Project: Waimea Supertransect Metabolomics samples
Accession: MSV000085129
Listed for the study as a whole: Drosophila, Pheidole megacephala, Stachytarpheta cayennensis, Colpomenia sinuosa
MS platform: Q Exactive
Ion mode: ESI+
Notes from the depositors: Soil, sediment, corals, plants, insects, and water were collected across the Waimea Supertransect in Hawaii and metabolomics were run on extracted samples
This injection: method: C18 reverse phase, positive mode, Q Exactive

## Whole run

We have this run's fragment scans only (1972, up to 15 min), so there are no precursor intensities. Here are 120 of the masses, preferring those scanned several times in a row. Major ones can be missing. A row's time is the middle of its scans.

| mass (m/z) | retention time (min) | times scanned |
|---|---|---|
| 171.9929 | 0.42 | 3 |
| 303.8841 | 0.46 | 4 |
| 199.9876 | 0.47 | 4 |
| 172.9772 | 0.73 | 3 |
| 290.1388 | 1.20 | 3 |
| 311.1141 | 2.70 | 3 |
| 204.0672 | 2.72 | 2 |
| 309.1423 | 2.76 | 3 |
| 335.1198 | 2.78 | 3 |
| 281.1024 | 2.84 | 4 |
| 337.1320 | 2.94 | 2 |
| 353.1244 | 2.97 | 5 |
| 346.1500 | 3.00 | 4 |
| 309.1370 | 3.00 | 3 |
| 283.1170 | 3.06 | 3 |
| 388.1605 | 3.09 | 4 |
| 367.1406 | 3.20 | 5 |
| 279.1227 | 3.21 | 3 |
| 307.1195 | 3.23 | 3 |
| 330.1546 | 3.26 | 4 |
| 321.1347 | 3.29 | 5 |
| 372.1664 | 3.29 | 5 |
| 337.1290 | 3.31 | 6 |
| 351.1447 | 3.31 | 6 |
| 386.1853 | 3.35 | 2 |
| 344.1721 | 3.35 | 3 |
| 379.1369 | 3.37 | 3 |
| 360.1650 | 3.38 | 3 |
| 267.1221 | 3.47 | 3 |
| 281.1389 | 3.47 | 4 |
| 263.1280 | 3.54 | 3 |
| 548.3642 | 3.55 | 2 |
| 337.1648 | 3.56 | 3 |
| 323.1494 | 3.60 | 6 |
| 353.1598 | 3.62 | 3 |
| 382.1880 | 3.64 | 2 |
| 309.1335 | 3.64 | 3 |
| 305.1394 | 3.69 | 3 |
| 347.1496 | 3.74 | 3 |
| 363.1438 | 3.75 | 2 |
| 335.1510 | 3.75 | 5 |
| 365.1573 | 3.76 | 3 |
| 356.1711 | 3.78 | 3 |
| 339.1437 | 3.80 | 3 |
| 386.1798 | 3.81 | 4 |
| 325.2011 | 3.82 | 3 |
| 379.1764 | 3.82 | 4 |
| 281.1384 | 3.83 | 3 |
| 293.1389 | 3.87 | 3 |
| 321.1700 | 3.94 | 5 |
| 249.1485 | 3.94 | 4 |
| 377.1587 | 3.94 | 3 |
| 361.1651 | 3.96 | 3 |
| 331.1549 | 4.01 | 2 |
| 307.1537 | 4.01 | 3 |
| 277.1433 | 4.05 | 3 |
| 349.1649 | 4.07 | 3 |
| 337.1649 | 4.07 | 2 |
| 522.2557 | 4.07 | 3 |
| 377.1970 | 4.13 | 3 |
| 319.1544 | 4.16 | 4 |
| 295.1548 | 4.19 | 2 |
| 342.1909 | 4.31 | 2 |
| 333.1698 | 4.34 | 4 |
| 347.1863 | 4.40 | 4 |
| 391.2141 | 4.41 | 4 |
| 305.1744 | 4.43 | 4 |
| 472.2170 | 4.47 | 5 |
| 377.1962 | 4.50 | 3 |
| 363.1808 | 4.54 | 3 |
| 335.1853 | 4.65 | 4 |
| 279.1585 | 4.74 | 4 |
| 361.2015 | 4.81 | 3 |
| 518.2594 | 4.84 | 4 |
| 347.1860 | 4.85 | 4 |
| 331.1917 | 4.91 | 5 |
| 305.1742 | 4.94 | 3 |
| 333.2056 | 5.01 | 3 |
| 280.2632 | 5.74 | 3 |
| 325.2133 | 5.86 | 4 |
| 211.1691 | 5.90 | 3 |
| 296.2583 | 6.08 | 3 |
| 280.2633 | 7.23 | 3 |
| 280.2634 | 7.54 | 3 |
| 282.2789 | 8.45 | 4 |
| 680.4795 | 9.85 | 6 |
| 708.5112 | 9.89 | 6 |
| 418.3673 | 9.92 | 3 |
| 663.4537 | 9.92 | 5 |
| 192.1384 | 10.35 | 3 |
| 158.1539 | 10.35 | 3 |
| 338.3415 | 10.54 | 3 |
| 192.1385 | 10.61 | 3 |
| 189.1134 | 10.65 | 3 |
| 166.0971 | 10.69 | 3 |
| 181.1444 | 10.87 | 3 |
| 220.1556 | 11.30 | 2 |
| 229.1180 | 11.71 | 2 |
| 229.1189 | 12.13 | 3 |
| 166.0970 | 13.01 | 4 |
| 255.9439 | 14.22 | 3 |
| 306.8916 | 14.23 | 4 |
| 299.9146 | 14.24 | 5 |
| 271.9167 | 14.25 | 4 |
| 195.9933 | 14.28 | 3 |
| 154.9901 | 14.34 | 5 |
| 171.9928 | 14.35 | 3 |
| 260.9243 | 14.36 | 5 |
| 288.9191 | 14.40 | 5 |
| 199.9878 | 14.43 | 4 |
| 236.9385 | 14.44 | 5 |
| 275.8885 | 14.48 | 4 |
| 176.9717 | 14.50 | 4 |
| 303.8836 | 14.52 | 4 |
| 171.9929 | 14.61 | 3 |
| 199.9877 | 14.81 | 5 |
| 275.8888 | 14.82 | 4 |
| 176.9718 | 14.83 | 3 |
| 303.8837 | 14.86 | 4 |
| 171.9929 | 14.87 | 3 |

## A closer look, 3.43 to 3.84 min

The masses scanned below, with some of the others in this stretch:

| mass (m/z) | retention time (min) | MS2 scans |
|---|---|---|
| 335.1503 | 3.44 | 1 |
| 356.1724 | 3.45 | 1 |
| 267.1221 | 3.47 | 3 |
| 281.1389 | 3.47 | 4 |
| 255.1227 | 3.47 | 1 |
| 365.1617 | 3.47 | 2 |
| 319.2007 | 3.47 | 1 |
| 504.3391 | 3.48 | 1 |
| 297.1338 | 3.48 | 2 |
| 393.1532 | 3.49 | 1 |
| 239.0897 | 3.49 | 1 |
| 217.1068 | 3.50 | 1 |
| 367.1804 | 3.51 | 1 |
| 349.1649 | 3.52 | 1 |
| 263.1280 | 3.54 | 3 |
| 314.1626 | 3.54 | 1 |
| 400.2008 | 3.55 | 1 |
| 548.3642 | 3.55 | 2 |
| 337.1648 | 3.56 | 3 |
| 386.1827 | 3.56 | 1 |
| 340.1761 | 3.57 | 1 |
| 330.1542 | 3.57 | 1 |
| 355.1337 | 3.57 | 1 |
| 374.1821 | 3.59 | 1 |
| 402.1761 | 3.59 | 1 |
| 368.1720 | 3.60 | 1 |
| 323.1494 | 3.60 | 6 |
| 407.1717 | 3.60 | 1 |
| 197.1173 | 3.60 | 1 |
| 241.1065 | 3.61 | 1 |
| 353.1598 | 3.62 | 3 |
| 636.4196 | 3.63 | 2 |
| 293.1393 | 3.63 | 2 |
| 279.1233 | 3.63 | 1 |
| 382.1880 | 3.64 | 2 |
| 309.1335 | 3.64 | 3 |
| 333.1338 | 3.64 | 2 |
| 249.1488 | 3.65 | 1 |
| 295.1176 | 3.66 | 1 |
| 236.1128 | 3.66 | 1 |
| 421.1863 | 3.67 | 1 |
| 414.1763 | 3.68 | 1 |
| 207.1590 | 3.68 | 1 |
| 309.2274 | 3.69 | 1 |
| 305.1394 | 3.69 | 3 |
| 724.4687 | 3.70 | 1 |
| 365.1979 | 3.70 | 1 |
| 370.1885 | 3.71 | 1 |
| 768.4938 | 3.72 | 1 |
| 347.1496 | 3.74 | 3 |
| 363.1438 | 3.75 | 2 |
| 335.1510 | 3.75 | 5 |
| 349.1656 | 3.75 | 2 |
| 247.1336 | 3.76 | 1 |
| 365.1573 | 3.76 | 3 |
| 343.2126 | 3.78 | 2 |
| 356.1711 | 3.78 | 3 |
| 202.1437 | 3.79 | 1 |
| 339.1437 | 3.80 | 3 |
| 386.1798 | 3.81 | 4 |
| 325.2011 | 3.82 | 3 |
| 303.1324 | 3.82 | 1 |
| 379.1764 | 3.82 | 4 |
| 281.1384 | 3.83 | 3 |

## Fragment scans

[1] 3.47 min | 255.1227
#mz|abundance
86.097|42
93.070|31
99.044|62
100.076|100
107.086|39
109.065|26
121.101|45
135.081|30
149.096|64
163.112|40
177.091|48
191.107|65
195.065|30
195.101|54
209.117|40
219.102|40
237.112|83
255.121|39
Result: Losses from the precursor: H2O to 237.112, 2 H2O to 219.102, C2H4O2 to 195.101, CH2O2 + H2O to 191.107. By mass alone: 121.101 C9H13+, 107.086 C8H11+, 100.076 C5H10NO+, 99.044 C5H7O2+, 93.070 C7H9+, 86.097 C5H12N+. Commonly read as 86.097 (leucine or isoleucine immonium), though other structures fit.

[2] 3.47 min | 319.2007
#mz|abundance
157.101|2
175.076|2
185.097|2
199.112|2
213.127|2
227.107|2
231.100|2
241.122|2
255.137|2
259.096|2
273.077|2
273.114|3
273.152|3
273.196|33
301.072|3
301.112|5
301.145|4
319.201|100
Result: Losses from the precursor: CH2O2 to 273.196. Formula candidates: C18H27N2O3+, score 0.92. If right, neutral C18H26N2O3, [M+H]+. Assuming C18H27N2O3+: assigned product ions: 273.196 C17H25N2O+, 227.107 C15H15O2+, 213.127 C15H17O+, 199.112 C14H15O+, 185.097 C13H13O+, 175.076 C11H11O2+, 157.101 C12H13+.

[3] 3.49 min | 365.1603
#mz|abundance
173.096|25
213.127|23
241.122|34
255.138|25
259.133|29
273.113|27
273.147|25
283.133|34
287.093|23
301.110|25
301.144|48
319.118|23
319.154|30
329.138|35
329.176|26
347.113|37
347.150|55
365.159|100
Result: Ion C19H25O7+, likely [M+H]+ of C19H24O7; structure open. (p = 0.90).
Peak assignments: 173.096 = C12H13O+; 213.127 = C15H17O+; 241.122 = C16H17O2+; 255.138 = C17H19O2+; 259.133 = C16H19O3+; 273.113 = C16H17O4+ (C3H8O3 lost); 283.133 = C18H19O3+; 287.093 = C16H15O5+; 301.110 = C17H17O5+; 301.144 = C18H21O4+ (CH2O2 + H2O lost); 319.118 = C17H19O6+ (C2H6O lost); 319.154 = C18H23O5+ (CH2O2 lost); 329.138 = C19H21O5+ (2 H2O lost); 347.150 = C19H23O6+ (H2O lost); 365.159 = precursor

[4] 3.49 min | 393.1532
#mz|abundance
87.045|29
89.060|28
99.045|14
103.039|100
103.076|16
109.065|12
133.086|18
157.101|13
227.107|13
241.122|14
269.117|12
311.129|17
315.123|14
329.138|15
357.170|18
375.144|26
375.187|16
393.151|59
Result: Losses from the precursor: H2O to 375.144, CH2O2 + H2O to 329.138. Formula candidates: C20H25O8+, score 0.87. If right, neutral C20H24O8, [M+H]+. Assuming C20H25O8+: peaks explained: 375.144 C20H23O7+, 329.138 C19H21O5+, 315.123 C18H19O5+, 311.129 C19H19O4+, 269.117 C17H17O3+, 241.122 C16H17O2+, 227.107 C15H15O2+, 157.101 C12H13+, 133.086 C6H13O3+, 109.065 C7H9O+, 103.076 C5H11O2+, 103.039 C4H7O3+, 99.045 C5H7O2+, 89.060 C4H9O2+, 87.045 C4H7O2+.

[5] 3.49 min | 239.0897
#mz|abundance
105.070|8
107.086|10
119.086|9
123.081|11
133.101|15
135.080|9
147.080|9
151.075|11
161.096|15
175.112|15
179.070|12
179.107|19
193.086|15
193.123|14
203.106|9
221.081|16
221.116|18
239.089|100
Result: Ion C10H16NaO5+, likely [M+Na]+ of C10H16O5; structure open. This scan alone may not settle the call. (p = 0.78).
Peak assignments: 105.070 = C8H9+; 107.086 = C8H11+; 119.086 = C9H11+; 123.081 = C8H11O+; 135.080 = C9H11O+; 147.080 = C10H11O+; 151.075 = C9H11O2+; 179.070 = C10H11O3+; 239.089 = precursor

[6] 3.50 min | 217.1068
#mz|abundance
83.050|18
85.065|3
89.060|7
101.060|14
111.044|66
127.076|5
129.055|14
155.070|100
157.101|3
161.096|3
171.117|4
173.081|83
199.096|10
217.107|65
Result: [M+H]+ of C10H16O5; best candidate, uncertain: Lactone G (AA-DEG), O=C1CCCCC(=O)OCCOCCO1. (p = 0.61).
Candidates for C10H16O5 [M+H]+, with the chance of each: Lactone G (AA-DEG), O=C1CCCCC(=O)OCCOCCO1, p=0.61; other, p=0.39
Peak assignments: 83.050 = C5H7O+; 89.060 = C4H9O2+; 101.060 = C5H9O2+; 111.044 = C6H7O2+; 127.076 = C7H11O2+ (C3H6O3 lost); 129.055 = C6H9O3+ (C4H8O2 lost); 155.070 = C8H11O3+ (C2H6O2 lost); 173.081 = C8H13O4+ (C2H4O lost); 199.096 = C10H15O4+ (H2O lost); 217.107 = precursor

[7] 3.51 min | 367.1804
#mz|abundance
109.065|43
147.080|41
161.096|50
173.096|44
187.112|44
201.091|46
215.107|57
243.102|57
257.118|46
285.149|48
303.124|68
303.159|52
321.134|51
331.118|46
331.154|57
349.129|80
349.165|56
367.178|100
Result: Likely calcium adduct ion: CaC18H31O5+. (p = 0.52)

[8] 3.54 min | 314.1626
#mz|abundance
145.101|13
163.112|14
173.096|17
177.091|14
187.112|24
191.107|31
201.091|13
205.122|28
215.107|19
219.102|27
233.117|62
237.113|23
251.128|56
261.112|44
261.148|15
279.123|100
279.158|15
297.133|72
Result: By mass alone: 145.101 C11H13+.

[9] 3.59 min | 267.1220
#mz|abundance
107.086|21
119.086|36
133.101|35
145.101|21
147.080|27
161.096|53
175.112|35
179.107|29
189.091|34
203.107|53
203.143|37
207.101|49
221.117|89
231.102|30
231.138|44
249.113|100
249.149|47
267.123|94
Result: Level 3: related to the [M+H]+ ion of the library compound, CC(C(=O)O)=C1CCC2(C)CCC(=O)C(C)C2C1=O, with +O -CH2 (+1.9793 Da). Likely C14H18O5, observed as [M+H]+. The link is tentative.
Peak assignments: 107.086 = C8H11+; 119.086 = C9H11+; 133.101 = C10H13+; 145.101 = C11H13+; 147.080 = C10H11O+; 161.096 = C11H13O+; 175.112 = C12H15O+ (C2H4O4 lost); 179.107 = C11H15O2+ (C3H4O3 lost); 203.107 = C13H15O2+ (CH2O2 + H2O lost); 207.101 = C12H15O3+ (C2H4O2 lost); 221.117 = C13H17O3+ (CH2O2 lost); 231.102 = C14H15O3+ (2 H2O lost); 249.113 = C14H17O4+ (H2O lost); 267.123 = precursor

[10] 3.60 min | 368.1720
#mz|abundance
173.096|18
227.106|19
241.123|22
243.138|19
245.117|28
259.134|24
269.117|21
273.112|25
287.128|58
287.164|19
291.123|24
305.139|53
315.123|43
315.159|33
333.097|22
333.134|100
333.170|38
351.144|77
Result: Ion C18H26NO7+, likely [M+NH4]+ of C18H22O7; structure open. (p = 0.96).
Peak assignments: 173.096 = C12H13O+; 227.106 = C15H15O2+; 241.123 = C16H17O2+; 243.138 = C16H19O2+; 245.117 = C15H17O3+; 259.134 = C16H19O3+; 269.117 = C17H17O3+; 273.112 = C16H17O4+; 287.128 = C17H19O4+; 291.123 = C16H19O5+ (C2H7NO2 lost); 305.139 = C17H21O5+ (CH5NO2 lost); 315.123 = C18H19O5+ (2 H2O + NH3 lost); 333.134 = C18H21O6+ (H2O + NH3 lost); 351.144 = C18H23O7+ (NH3 lost)

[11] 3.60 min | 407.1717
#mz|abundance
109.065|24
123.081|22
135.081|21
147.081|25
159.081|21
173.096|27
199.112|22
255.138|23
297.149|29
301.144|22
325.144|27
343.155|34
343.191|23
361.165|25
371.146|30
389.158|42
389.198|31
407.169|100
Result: Ion C21H27O8+, likely [M+H]+ of C21H26O8; structure open. This scan alone may not settle the call. (p = 0.71).
Peak assignments: 109.065 = C7H9O+; 123.081 = C8H11O+; 135.081 = C9H11O+; 147.081 = C10H11O+; 159.081 = C11H11O+; 173.096 = C12H13O+; 199.112 = C14H15O+; 255.138 = C17H19O2+; 297.149 = C19H21O3+; 301.144 = C18H21O4+; 325.144 = C20H21O4+; 343.155 = C20H23O5+ (CH2O2 + H2O lost); 361.165 = C20H25O6+ (CH2O2 lost); 407.169 = precursor

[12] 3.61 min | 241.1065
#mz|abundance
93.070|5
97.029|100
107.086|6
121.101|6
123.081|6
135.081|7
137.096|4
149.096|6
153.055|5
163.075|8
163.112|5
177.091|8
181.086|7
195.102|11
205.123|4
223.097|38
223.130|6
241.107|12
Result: Ion C12H17O5+, likely [M+H]+ of C12H16O5; structure open. (p = 0.84).
Peak assignments: 93.070 = C7H9+; 97.029 = C5H5O2+; 107.086 = C8H11+; 121.101 = C9H13+; 123.081 = C8H11O+; 135.081 = C9H11O+; 137.096 = C9H13O+; 149.096 = C10H13O+ (C2H4O4 lost); 153.055 = C8H9O3+ (C4H8O2 lost); 163.075 = C10H11O2+ (C2H6O3 lost); 163.112 = C11H15O+ (CH2O4 lost); 177.091 = C11H13O2+ (CH2O2 + H2O lost); 181.086 = C10H13O3+ (C2H4O2 lost); 195.102 = C11H15O3+ (CH2O2 lost); 223.097 = C12H15O4+ (H2O lost); 241.107 = precursor

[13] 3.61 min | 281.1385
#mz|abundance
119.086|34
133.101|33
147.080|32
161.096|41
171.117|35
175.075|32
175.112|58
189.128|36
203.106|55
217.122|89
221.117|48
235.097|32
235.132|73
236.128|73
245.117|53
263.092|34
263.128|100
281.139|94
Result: Ion C15H21O5+, likely [M+H]+ of C15H20O5; structure open. (p = 0.84).
Peak assignments: 119.086 = C9H11+; 133.101 = C10H13+; 147.080 = C10H11O+; 161.096 = C11H13O+; 171.117 = C13H15+; 175.075 = C11H11O2+; 175.112 = C12H15O+; 189.128 = C13H17O+ (C2H4O4 lost); 203.106 = C13H15O2+ (C2H6O3 lost); 217.122 = C14H17O2+ (CH2O2 + H2O lost); 221.117 = C13H17O3+ (C2H4O2 lost); 235.097 = C13H15O4+ (C2H6O lost); 235.132 = C14H19O3+ (CH2O2 lost); 245.117 = C15H17O3+ (2 H2O lost); 263.128 = C15H19O4+ (H2O lost); 281.139 = precursor

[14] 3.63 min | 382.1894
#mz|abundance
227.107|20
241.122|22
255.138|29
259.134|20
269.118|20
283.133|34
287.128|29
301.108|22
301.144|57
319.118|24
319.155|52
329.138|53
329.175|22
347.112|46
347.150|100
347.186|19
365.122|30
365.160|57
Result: Likely metal adduct ion. This scan alone may not settle the call. (p = 0.76)

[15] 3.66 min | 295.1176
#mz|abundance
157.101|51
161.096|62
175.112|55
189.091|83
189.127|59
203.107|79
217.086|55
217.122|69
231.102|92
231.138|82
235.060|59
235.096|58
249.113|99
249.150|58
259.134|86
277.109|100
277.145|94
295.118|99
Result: Ion C15H19O6+, likely [M+H]+ of C15H18O6; structure open. This scan alone may not settle the call. (p = 0.78).
Candidates for C15H18O6 [M+H]+, with the chance of each: Merrilactone A, CC12OC3C4(C)C(=O)OCC4(C)C4(CC1O)OC(=O)CC324, p=0.18; other, p=0.82
Peak assignments: 157.101 = C12H13+; 161.096 = C11H13O+; 175.112 = C12H15O+; 189.091 = C12H13O2+; 189.127 = C13H17O+; 203.107 = C13H15O2+ (C2H4O4 lost); 217.086 = C13H13O3+ (C2H6O3 lost); 217.122 = C14H17O2+ (CH2O4 lost); 231.102 = C14H15O3+ (CH2O2 + H2O lost); 235.060 = C12H11O5+ (C3H8O lost); 235.096 = C13H15O4+ (C2H4O2 lost); 249.113 = C14H17O4+ (CH2O2 lost); 277.109 = C15H17O5+ (H2O lost); 295.118 = precursor

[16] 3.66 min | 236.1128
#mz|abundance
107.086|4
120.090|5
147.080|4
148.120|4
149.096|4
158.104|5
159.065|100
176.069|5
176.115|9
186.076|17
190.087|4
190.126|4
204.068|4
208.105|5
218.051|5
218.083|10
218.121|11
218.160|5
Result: Best ion formula, uncertain: C9H18NO6+. (p = 0.87).
Peak assignments: 107.086 = C8H11+; 159.065 = C7H11O4+ (C2H7NO2 lost); 186.076 = C8H12NO4+

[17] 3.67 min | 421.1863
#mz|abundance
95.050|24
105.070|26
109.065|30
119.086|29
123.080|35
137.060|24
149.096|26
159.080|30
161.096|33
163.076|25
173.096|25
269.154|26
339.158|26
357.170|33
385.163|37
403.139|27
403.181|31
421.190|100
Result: Best ion formula, uncertain: C22H29O8+. (p = 0.70).
Peak assignments: 95.050 = C6H7O+; 105.070 = C8H9+; 109.065 = C7H9O+; 119.086 = C9H11+; 123.080 = C8H11O+; 137.060 = C8H9O2+; 149.096 = C10H13O+; 159.080 = C11H11O+; 161.096 = C11H13O+; 163.076 = C10H11O2+; 173.096 = C12H13O+; 269.154 = C18H21O2+; 357.170 = C21H25O5+ (CH2O2 + H2O lost); 421.190 = precursor

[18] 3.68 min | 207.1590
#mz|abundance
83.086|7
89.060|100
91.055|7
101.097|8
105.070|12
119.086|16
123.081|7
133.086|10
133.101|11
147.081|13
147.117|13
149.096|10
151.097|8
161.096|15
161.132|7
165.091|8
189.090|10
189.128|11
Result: [M+H]+ of C10H22O4; a weak lead is Triethylene glycol monobutyl ether, CCCCOCCOCCOCCO or something close to it. (p = 0.62). Likely class: Organooxygen compounds.
Peak assignments: 83.086 = C6H11+; 89.060 = C4H9O2+; 91.055 = C7H7+; 101.097 = C6H13O+; 105.070 = C8H9+; 119.086 = C9H11+; 123.081 = C8H11O+; 133.086 = C6H13O3+ (C4H10O lost); 151.097 = C6H15O4+ (C4H8 lost)

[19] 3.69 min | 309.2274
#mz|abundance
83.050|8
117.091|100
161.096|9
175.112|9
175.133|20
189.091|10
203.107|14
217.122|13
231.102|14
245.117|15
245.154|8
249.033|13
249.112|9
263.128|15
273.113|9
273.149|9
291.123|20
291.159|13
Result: Ion C15H33O6+, likely [M+H]+ of C15H32O6; structure open.

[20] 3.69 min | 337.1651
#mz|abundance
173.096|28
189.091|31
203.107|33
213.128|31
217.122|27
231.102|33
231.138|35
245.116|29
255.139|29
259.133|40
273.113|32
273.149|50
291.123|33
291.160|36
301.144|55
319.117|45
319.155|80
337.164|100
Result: Composition C18H25O6+; not identified further. (p = 1.00).
Peak assignments: 173.096 = C12H13O+; 189.091 = C12H13O2+; 203.107 = C13H15O2+; 213.128 = C15H17O+; 217.122 = C14H17O2+; 231.102 = C14H15O3+; 231.138 = C15H19O2+; 255.139 = C17H19O2+; 259.133 = C16H19O3+ (C2H6O3 lost); 273.113 = C16H17O4+; 273.149 = C17H21O3+ (CH2O2 + H2O lost); 291.123 = C16H19O5+ (C2H6O lost); 291.160 = C17H23O4+ (CH2O2 lost); 301.144 = C18H21O4+ (2 H2O lost); 319.155 = C18H23O5+ (H2O lost); 337.164 = precursor

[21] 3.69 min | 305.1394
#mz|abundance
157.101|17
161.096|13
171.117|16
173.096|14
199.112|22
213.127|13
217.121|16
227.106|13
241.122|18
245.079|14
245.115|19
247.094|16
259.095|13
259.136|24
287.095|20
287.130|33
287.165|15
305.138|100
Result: Composition C17H21O5+; not identified further. May be an in-source fragment. (p = 0.97).
Peak assignments: 157.101 = C12H13+; 161.096 = C11H13O+; 171.117 = C13H15+; 173.096 = C12H13O+; 199.112 = C14H15O+; 241.122 = C16H17O2+ (CH2O2 + H2O lost); 287.130 = C17H19O4+ (H2O lost); 305.138 = precursor

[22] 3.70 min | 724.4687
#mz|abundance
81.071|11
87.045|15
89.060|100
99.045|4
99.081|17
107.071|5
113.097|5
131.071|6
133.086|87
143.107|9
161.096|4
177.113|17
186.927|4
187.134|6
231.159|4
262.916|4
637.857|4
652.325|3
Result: Ion C32H70NO16+, likely [M+NH4]+ of C32H66O16; structure open. (p = 0.78). Likely class: Organooxygen compounds.
Peak assignments: 81.071 = C6H9+; 87.045 = C4H7O2+; 89.060 = C4H9O2+; 99.081 = C6H11O+; 107.071 = C4H11O3+; 113.097 = C7H13O+; 131.071 = C6H11O3+; 133.086 = C6H13O3+; 143.107 = C8H15O2+; 161.096 = C11H13O+; 177.113 = C8H17O4+; 187.134 = C10H19O3+; 231.159 = C12H23O4+

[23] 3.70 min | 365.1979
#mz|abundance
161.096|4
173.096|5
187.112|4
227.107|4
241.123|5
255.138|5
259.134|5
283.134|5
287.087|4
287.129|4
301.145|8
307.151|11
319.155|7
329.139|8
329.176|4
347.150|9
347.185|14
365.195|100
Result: Likely metal adduct ion. (p = 0.62)

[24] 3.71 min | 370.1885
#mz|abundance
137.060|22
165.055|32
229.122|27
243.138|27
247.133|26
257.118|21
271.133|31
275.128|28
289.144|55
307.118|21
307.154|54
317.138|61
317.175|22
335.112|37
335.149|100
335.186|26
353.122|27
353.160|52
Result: Ion C18H28NO7+, likely [M+NH4]+ of C18H24O7; structure open. (p = 0.97).
Peak assignments: 137.060 = C8H9O2+; 165.055 = C9H9O3+; 229.122 = C15H17O2+; 243.138 = C16H19O2+; 247.133 = C15H19O3+; 257.118 = C16H17O3+; 271.133 = C17H19O3+; 275.128 = C16H19O4+; 289.144 = C17H21O4+; 307.118 = C16H19O6+; 307.154 = C17H23O5+ (CH5NO2 lost); 317.138 = C18H21O5+ (2 H2O + NH3 lost); 335.149 = C18H23O6+ (H2O + NH3 lost); 353.160 = C18H25O7+ (NH3 lost)

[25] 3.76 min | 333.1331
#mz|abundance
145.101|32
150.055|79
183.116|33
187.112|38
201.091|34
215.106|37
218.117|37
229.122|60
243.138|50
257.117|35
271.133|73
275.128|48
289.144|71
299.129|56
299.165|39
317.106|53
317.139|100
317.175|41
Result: Comes out with scan 10, and the two masses fit one molecule, C18H22O7, as [M+NH4]+ there and [M+H-H2O]+ here. The ion is then C18H21O6+.
Peak assignments: 145.101 = C11H13+; 187.112 = C13H15O+; 201.091 = C13H13O2+; 215.106 = C14H15O2+; 229.122 = C15H17O2+; 243.138 = C16H19O2+ (C2H2O4 lost); 257.117 = C16H17O3+ (C2H4O3 lost); 271.133 = C17H19O3+ (CH2O3 lost); 275.128 = C16H19O4+ (C2H2O2 lost); 289.144 = C17H21O4+ (CO2 lost)

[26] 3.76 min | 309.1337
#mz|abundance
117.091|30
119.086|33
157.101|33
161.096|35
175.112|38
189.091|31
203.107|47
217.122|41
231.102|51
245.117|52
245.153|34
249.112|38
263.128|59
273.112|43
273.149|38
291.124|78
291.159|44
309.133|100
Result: Composition C16H21O6+; not identified further. (p = 1.00).
Peak assignments: 117.091 = C6H13O2+; 119.086 = C9H11+; 157.101 = C12H13+; 161.096 = C11H13O+; 175.112 = C12H15O+; 189.091 = C12H13O2+; 203.107 = C13H15O2+; 217.122 = C14H17O2+ (C2H4O4 lost); 231.102 = C14H15O3+ (C2H6O3 lost); 245.117 = C15H17O3+ (CH2O2 + H2O lost); 249.112 = C14H17O4+ (C2H4O2 lost); 263.128 = C15H19O4+ (CH2O2 lost); 273.112 = C16H17O4+ (2 H2O lost); 291.124 = C16H19O5+ (H2O lost); 309.133 = precursor

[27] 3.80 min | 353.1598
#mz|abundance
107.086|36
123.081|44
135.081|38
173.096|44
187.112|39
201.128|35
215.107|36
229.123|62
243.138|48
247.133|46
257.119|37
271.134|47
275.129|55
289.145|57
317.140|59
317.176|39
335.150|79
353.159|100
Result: Ion C18H25O7+, likely [M+H]+ of C18H24O7; structure open. (p = 0.95).
Peak assignments: 107.086 = C8H11+; 123.081 = C8H11O+; 135.081 = C9H11O+; 173.096 = C12H13O+; 187.112 = C13H15O+; 201.128 = C14H17O+; 215.107 = C14H15O2+; 229.123 = C15H17O2+; 243.138 = C16H19O2+; 247.133 = C15H19O3+; 257.119 = C16H17O3+; 271.134 = C17H19O3+; 275.129 = C16H19O4+ (C2H6O3 lost); 289.145 = C17H21O4+ (CH2O2 + H2O lost); 317.140 = C18H21O5+ (2 H2O lost); 335.150 = C18H23O6+ (H2O lost); 353.159 = precursor

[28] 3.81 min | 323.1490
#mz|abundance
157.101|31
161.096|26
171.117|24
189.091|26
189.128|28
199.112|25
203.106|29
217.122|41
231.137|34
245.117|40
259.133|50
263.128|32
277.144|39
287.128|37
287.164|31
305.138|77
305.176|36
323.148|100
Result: Composition C17H23O6+; not identified further. (p = 1.00).
Peak assignments: 157.101 = C12H13+; 161.096 = C11H13O+; 171.117 = C13H15+; 189.091 = C12H13O2+; 189.128 = C13H17O+; 199.112 = C14H15O+; 203.106 = C13H15O2+; 217.122 = C14H17O2+; 245.117 = C15H17O3+ (C2H6O3 lost); 259.133 = C16H19O3+ (CH2O2 + H2O lost); 263.128 = C15H19O4+ (C2H4O2 lost); 277.144 = C16H21O4+ (CH2O2 lost); 287.128 = C17H19O4+ (2 H2O lost); 305.138 = C17H21O5+ (H2O lost); 323.148 = precursor

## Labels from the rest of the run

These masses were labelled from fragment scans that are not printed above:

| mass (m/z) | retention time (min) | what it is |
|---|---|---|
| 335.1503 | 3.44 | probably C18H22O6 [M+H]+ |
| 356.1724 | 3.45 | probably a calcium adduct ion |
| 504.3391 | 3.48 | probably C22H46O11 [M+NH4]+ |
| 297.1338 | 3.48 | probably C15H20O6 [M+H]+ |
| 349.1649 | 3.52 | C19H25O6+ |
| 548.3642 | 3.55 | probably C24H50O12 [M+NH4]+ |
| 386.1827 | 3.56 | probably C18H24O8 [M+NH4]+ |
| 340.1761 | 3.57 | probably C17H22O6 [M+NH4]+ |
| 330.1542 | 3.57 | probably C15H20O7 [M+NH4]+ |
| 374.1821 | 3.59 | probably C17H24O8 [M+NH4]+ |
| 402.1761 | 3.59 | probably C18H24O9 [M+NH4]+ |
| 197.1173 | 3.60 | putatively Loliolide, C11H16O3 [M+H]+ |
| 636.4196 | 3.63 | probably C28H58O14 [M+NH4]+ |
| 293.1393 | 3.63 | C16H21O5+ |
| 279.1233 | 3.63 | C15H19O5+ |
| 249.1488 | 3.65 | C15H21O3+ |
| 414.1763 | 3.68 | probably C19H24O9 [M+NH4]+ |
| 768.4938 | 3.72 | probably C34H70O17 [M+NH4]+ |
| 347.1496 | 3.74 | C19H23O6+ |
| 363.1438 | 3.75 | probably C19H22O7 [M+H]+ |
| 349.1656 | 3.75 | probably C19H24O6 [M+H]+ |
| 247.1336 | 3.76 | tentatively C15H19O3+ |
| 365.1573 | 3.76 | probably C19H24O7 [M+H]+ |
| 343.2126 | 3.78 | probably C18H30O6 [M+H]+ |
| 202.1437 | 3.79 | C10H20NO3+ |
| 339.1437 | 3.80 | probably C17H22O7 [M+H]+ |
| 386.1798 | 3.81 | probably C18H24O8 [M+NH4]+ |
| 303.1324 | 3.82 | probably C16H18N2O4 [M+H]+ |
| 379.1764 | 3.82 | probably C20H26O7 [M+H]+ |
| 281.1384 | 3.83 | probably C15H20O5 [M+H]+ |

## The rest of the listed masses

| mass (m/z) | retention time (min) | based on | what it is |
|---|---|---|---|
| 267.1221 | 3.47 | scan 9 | probably C14H18O5 [M+H]+ |
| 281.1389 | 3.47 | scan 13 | probably C15H20O5 [M+H]+ |
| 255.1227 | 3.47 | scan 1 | not assigned |
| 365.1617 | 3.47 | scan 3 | probably C19H24O7 [M+H]+ |
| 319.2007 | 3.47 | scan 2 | not assigned |
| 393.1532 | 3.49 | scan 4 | not assigned |
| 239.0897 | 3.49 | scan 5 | probably C10H16O5 [M+Na]+ |
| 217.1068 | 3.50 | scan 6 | tentatively Lactone G (AA-DEG), C10H16O5 [M+H]+, usually a lab contaminant |
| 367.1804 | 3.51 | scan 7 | probably a calcium adduct ion |
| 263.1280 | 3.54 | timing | probably [M+H-H2O]+ of the molecule that gives 281.1389 (C15H20O5) |
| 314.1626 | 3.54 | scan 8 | not assigned |
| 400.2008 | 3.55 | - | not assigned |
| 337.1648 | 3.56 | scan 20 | C18H25O6+ |
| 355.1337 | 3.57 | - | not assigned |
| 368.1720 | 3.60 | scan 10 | probably C18H22O7 [M+NH4]+ |
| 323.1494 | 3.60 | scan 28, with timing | probably [M+H]+ of the molecule that gives 340.1761 (C17H22O6) |
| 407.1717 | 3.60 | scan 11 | probably C21H26O8 [M+H]+ |
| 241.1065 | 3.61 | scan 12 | probably C12H16O5 [M+H]+ |
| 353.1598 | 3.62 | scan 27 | probably C18H24O7 [M+H]+ |
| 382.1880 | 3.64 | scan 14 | probably a metal adduct ion |
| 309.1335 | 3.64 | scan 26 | C16H21O6+ |
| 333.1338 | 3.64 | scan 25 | tentatively C18H21O6+ |
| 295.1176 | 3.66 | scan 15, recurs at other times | probably C15H18O6 [M+H]+ (perhaps background, or a peak's tail) |
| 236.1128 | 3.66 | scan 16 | tentatively C9H18NO6+ |
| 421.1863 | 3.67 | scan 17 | tentatively C22H29O8+ |
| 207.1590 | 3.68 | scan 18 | tentatively Triethylene glycol monobutyl ether or an isomer, C10H22O4 [M+H]+, usually a lab contaminant |
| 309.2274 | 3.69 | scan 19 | probably C15H32O6 [M+H]+ |
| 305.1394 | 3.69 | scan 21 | probably C17H21O5+ |
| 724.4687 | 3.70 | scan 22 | probably C32H66O16 [M+NH4]+ |
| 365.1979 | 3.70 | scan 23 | probably a metal adduct ion |
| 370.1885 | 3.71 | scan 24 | probably C18H24O7 [M+NH4]+ |
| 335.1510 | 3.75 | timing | probably [M+H-H2O]+ of the molecule that gives 370.1885 (C18H24O7) |
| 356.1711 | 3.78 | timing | probably [M+NH4]+ of the molecule that gives 339.1437 (C17H22O7) |
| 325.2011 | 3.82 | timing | probably [M+H-H2O]+ of the molecule that gives 343.2126 (C18H30O6) |

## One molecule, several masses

- At 3.47 min, 2 masses probably come from one molecule, C15H20O5: 281.1389 [M+H]+ and 263.1280 [M+H-H2O]+.
- At 3.57 min, 2 masses probably come from one molecule, C17H22O6: 340.1761 [M+NH4]+ and 323.1494 [M+H]+.
- At 3.71 min, 2 masses probably come from one molecule, C18H24O7: 370.1885 [M+NH4]+ and 335.1510 [M+H-H2O]+.
- At 3.78 min, 2 masses probably come from one molecule, C18H30O6: 343.2126 [M+H]+ and 325.2011 [M+H-H2O]+.
- At 3.80 min, 2 masses probably come from one molecule, C17H22O7: 339.1437 [M+H]+ and 356.1711 [M+NH4]+.